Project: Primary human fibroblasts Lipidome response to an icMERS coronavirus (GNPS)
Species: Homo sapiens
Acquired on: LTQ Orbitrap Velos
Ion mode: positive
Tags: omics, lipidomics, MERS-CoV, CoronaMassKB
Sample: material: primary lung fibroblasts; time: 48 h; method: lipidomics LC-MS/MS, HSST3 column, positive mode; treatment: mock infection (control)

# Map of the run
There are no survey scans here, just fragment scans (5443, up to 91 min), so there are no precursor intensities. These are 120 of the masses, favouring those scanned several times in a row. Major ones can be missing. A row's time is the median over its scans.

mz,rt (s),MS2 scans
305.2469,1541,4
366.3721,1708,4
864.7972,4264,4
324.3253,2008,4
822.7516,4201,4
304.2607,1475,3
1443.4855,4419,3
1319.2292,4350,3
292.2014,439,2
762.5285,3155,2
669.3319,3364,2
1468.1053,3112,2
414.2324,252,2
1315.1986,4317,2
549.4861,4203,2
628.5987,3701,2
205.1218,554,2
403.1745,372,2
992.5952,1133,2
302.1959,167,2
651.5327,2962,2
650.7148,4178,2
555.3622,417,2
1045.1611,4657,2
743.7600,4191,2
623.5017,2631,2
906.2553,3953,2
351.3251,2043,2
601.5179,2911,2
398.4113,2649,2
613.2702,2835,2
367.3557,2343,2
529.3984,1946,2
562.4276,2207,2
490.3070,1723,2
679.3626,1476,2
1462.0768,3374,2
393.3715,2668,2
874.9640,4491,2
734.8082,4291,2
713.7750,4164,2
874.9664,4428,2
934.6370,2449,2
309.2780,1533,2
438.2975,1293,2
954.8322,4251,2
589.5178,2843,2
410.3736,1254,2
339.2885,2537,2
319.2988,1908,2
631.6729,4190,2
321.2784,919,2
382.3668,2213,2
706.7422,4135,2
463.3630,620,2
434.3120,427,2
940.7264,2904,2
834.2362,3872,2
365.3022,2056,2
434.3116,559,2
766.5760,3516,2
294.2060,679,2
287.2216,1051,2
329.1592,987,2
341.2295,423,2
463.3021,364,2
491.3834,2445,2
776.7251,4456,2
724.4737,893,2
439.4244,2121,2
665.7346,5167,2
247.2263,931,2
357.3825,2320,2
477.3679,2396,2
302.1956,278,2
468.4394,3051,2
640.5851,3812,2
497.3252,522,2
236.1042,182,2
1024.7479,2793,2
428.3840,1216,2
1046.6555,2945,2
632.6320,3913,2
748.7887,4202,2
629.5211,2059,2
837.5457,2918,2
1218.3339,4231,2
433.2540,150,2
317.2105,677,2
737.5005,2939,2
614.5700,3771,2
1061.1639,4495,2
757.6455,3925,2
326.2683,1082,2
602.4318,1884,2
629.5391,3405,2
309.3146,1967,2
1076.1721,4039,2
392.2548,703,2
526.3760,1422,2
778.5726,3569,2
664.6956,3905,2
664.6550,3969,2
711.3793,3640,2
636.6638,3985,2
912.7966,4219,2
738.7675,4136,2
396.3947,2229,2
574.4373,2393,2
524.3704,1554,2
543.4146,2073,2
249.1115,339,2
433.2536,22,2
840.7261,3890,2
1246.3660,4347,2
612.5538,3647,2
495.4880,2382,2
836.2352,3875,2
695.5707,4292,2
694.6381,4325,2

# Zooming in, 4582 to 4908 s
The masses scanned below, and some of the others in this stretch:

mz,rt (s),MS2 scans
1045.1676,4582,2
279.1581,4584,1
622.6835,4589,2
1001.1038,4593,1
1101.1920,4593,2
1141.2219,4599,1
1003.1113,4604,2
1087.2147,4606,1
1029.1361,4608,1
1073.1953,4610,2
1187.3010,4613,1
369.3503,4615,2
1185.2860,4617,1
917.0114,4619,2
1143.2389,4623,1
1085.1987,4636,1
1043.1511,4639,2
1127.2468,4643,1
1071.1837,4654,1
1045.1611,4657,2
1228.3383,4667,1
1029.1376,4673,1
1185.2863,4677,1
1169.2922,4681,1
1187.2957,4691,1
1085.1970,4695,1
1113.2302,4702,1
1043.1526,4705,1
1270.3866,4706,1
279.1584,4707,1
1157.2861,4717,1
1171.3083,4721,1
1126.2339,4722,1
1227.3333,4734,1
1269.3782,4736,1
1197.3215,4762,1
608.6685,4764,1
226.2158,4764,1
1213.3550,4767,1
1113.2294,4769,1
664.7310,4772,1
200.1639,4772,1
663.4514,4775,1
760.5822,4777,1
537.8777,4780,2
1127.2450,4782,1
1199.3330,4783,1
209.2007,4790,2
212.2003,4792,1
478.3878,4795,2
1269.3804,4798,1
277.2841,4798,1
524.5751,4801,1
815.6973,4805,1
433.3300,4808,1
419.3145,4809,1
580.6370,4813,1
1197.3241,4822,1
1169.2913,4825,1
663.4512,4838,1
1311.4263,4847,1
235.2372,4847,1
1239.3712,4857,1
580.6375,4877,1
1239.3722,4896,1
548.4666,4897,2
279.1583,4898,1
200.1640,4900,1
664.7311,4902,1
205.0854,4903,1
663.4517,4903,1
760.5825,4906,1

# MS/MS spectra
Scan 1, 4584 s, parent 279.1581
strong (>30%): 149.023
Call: Level 2: Dibutyl phthalate | C16H22O4 | [M+H]+ | CCCCOC(=O)c1ccccc1C(=O)OCCCC A positional isomer or stereoisomer could give the same spectrum.

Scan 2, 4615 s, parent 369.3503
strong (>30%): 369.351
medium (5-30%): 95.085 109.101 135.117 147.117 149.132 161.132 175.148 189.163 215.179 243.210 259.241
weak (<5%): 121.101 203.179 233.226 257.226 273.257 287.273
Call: Fragments: 161.132 C12H17+, 147.117 C11H15+, 135.117 C10H15+. The ion is C27H45+. Class: Steroids and steroid derivatives.

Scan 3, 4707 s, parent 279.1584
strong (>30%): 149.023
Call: [M+H]+ of C16H22O4; a weak lead is Dibutyl phthalate, CCCCOC(=O)c1ccccc1C(=O)OCCCC or something close to it.

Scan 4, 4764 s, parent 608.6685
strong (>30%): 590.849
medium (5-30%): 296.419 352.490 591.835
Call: Reads as inorganic or metal-containing ion. A better scan would help confirm this.

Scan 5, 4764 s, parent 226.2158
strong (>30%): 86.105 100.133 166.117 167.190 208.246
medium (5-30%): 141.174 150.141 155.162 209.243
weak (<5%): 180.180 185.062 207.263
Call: Best ion formula, uncertain: C14H28NO+. A better scan would help confirm this. Much of the strong signal is not assigned to this ion.

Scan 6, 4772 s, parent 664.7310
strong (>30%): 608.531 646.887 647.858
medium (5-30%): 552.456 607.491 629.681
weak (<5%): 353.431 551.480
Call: Reads as inorganic or metal-containing ion. A better scan would help confirm this.

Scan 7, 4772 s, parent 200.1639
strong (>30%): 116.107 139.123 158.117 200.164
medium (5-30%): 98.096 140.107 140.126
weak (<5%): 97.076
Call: Likely formula C11H21NO2 ([M+H]+, ion C11H22NO2+).

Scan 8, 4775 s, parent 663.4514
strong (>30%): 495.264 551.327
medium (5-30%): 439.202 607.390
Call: C42H63O4P, seen as [M+H]+. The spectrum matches Tris(2,4-di-tert-butylphenyl)phosphate, CC(C)(C)c1ccc(OP(=O)(Oc2ccc(C(C)(C)C)cc2C(C)(C)C)Oc2ccc(C(C)(C)C)cc2C(C)(C)C)c(C(C)(C)C)c1 (MSI level 2).

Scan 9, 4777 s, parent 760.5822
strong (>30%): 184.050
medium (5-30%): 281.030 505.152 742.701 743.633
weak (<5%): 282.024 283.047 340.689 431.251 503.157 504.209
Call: Best ion formula, uncertain: C42H83NO8P+.

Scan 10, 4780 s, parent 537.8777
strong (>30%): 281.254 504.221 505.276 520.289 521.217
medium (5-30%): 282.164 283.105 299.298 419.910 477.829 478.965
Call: Reads as inorganic or metal-containing ion. A better scan would help confirm this.

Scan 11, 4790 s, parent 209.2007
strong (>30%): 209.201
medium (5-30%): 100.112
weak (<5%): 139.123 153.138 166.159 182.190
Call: Fragments: 182.190 C12H24N+, 153.138 C9H17N2+, 139.123 C8H15N2+, 100.112 C6H14N+. Likely formula C13H24N2 ([M+H]+, ion C13H25N2+).

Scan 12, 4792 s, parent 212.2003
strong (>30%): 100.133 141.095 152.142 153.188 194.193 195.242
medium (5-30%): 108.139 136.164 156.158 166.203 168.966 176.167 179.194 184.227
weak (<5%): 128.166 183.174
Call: The ion is C13H26NO+. Much of the strong signal is not assigned to this ion.

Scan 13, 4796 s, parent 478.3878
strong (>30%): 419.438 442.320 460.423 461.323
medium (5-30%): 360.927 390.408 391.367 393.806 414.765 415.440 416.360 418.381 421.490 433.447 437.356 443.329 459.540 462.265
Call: Best ion formula, uncertain: C29H52NO4+. A better scan would help confirm this. Much of the strong signal is not assigned to this ion.

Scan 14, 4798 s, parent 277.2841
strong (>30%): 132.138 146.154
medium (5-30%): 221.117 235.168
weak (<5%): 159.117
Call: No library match. Formula: undetermined. Low-mass fragments fit 146.154 C8H20NO+, 132.138 C7H18NO+.

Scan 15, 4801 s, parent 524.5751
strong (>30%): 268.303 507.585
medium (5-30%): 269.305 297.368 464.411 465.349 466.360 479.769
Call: Best ion formula, uncertain: C35H74NO+.

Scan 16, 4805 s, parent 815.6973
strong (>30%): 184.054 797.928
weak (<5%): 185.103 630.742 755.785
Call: Best ion formula, uncertain: C47H96N2O6P+. Much of the strong signal is not assigned to this ion.

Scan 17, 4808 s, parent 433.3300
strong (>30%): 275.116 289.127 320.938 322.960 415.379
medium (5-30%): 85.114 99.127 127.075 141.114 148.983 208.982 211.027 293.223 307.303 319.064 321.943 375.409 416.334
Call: Best ion formula, uncertain: C27H45O4+. Much of the strong signal is not assigned to this ion.

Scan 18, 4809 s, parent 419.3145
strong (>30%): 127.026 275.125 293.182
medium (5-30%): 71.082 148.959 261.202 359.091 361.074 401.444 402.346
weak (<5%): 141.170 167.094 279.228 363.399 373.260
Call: Best ion formula, uncertain: C26H43O4+. A better scan would help confirm this. Much of the strong signal is not assigned to this ion.

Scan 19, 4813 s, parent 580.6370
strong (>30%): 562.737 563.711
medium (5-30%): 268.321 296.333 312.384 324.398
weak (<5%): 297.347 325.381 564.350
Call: Reads as inorganic or metal-containing ion.

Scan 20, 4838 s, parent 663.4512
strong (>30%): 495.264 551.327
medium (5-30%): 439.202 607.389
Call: Assigned ions: 607.389 C38H56O4P+, 551.327 C34H48O4P+, 495.264 C30H40O4P+, 439.202 C26H32O4P+. [M+H]+ of Tris(2,4-di-tert-butylphenyl)phosphate (C42H63O4P); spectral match. CC(C)(C)c1ccc(OP(=O)(Oc2ccc(C(C)(C)C)cc2C(C)(C)C)Oc2ccc(C(C)(C)C)cc2C(C)(C)C)c(C(C)(C)C)c1

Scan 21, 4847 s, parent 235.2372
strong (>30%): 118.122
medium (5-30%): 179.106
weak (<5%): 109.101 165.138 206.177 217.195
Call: The ion is C12H31N2O2+.

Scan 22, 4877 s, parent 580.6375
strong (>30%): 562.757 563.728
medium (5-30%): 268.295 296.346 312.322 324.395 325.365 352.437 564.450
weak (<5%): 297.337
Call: Reads as inorganic or metal-containing ion.

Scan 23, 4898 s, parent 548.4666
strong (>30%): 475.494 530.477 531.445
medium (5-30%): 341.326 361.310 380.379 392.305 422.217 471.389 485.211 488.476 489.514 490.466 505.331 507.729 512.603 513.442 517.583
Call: Best ion formula, uncertain: C34H62NO4+.

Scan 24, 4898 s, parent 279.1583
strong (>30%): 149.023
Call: [M+H]+ of C16H22O4; a weak lead is Dibutyl phthalate, CCCCOC(=O)c1ccccc1C(=O)OCCCC or something close to it.

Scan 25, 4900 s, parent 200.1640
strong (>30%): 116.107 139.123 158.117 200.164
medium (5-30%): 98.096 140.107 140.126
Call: Assigned ions: 158.117 C8H16NO2+, 140.107 C8H14NO+, 116.107 C6H14NO+, 98.096 C6H12N+. Likely formula C11H21NO2 ([M+H]+, ion C11H22NO2+).

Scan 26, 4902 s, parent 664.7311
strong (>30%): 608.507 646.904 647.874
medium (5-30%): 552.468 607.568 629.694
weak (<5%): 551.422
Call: Reads as inorganic or metal-containing ion.

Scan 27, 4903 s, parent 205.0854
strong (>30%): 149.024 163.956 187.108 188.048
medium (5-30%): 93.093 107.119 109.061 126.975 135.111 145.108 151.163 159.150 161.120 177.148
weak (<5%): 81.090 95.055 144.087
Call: The ion is C12H13O3+. Much of the strong signal is not assigned to this ion.

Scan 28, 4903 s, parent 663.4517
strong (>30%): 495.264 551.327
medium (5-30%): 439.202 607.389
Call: [M+H]+ of Tris(2,4-di-tert-butylphenyl)phosphate (C42H63O4P); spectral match. CC(C)(C)c1ccc(OP(=O)(Oc2ccc(C(C)(C)C)cc2C(C)(C)C)Oc2ccc(C(C)(C)C)cc2C(C)(C)C)c(C(C)(C)C)c1

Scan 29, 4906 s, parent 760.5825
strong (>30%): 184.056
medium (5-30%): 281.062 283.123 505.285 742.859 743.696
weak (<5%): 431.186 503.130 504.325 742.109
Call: Best ion formula, uncertain: C42H83NO8P+. A better scan would help confirm this.

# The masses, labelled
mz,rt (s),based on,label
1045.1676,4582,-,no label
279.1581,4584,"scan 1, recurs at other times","putatively Dibutyl phthalate or an isomer, C16H22O4 [M+H]+, usually a lab contaminant (perhaps background, or a peak's tail)"
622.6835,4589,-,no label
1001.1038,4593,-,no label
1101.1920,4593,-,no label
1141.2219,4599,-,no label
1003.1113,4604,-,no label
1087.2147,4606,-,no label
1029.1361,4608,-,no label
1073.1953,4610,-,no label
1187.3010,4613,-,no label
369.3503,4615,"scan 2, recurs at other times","C27H45+ (perhaps background, or a peak's tail)"
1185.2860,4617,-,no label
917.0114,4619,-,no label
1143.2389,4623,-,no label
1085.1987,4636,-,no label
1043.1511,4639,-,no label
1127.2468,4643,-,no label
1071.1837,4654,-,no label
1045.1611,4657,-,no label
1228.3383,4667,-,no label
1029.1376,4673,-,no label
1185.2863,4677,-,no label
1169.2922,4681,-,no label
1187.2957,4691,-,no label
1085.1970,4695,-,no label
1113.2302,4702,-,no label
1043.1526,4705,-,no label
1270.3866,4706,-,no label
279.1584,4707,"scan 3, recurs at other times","tentatively Dibutyl phthalate or an isomer, C16H22O4 [M+H]+, usually a lab contaminant (perhaps background, or a peak's tail)"
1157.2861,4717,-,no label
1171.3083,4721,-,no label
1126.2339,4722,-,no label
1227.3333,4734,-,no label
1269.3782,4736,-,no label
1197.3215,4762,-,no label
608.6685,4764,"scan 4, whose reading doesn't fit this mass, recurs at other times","no label (perhaps background, or a peak's tail)"
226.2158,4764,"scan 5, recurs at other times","tentatively C14H28NO+ (the spectrum may be mixed) (perhaps background, or a peak's tail)"
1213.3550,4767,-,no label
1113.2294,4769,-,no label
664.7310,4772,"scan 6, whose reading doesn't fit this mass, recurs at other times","no label (perhaps background, or a peak's tail)"
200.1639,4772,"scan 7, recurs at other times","probably C11H21NO2 [M+H]+ (perhaps background, or a peak's tail)"
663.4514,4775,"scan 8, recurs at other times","putatively Tris(2,4-di-tert-butylphenyl)phosphate, C42H63O4P [M+H]+, usually a lab contaminant (perhaps background, or a peak's tail)"
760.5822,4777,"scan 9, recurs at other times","tentatively C42H83NO8P+ (perhaps background, or a peak's tail)"
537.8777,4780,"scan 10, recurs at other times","probably an inorganic or metal-containing ion (perhaps background, or a peak's tail)"
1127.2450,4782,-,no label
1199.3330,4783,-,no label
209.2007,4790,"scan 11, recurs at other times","probably C13H24N2 [M+H]+ (perhaps background, or a peak's tail)"
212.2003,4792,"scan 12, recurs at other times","probably C13H26NO+ (the spectrum may be mixed) (perhaps background, or a peak's tail)"
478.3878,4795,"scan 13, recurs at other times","tentatively C29H52NO4+ (the spectrum may be mixed) (perhaps background, or a peak's tail)"
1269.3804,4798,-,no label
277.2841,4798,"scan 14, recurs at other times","no label (perhaps background, or a peak's tail)"
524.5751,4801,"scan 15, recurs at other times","tentatively C35H74NO+ (perhaps background, or a peak's tail)"
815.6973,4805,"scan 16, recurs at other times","tentatively C47H96N2O6P+ (the spectrum may be mixed) (perhaps background, or a peak's tail)"
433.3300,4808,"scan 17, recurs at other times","tentatively C27H45O4+ (the spectrum may be mixed) (perhaps background, or a peak's tail)"
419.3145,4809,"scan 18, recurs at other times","tentatively C26H43O4+ (the spectrum may be mixed) (perhaps background, or a peak's tail)"
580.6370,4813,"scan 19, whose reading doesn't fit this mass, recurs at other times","no label (perhaps background, or a peak's tail)"
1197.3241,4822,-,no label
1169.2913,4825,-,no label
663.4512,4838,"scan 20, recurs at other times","putatively Tris(2,4-di-tert-butylphenyl)phosphate, C42H63O4P [M+H]+, usually a lab contaminant (perhaps background, or a peak's tail)"
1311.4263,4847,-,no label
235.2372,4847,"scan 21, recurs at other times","C12H31N2O2+ (perhaps background, or a peak's tail)"
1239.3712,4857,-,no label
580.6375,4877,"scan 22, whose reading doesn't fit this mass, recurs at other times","no label (perhaps background, or a peak's tail)"
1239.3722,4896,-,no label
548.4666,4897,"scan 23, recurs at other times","tentatively C34H62NO4+ (perhaps background, or a peak's tail)"
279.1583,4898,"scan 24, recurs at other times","tentatively Dibutyl phthalate or an isomer, C16H22O4 [M+H]+, usually a lab contaminant (perhaps background, or a peak's tail)"
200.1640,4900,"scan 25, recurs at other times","probably C11H21NO2 [M+H]+ (perhaps background, or a peak's tail)"
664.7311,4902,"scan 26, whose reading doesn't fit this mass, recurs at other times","no label (perhaps background, or a peak's tail)"
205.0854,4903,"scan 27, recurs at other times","probably C12H13O3+ (the spectrum may be mixed) (perhaps background, or a peak's tail)"
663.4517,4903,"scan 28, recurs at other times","putatively Tris(2,4-di-tert-butylphenyl)phosphate, C42H63O4P [M+H]+, usually a lab contaminant (perhaps background, or a peak's tail)"
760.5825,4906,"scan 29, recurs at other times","tentatively C42H83NO8P+ (perhaps background, or a peak's tail)"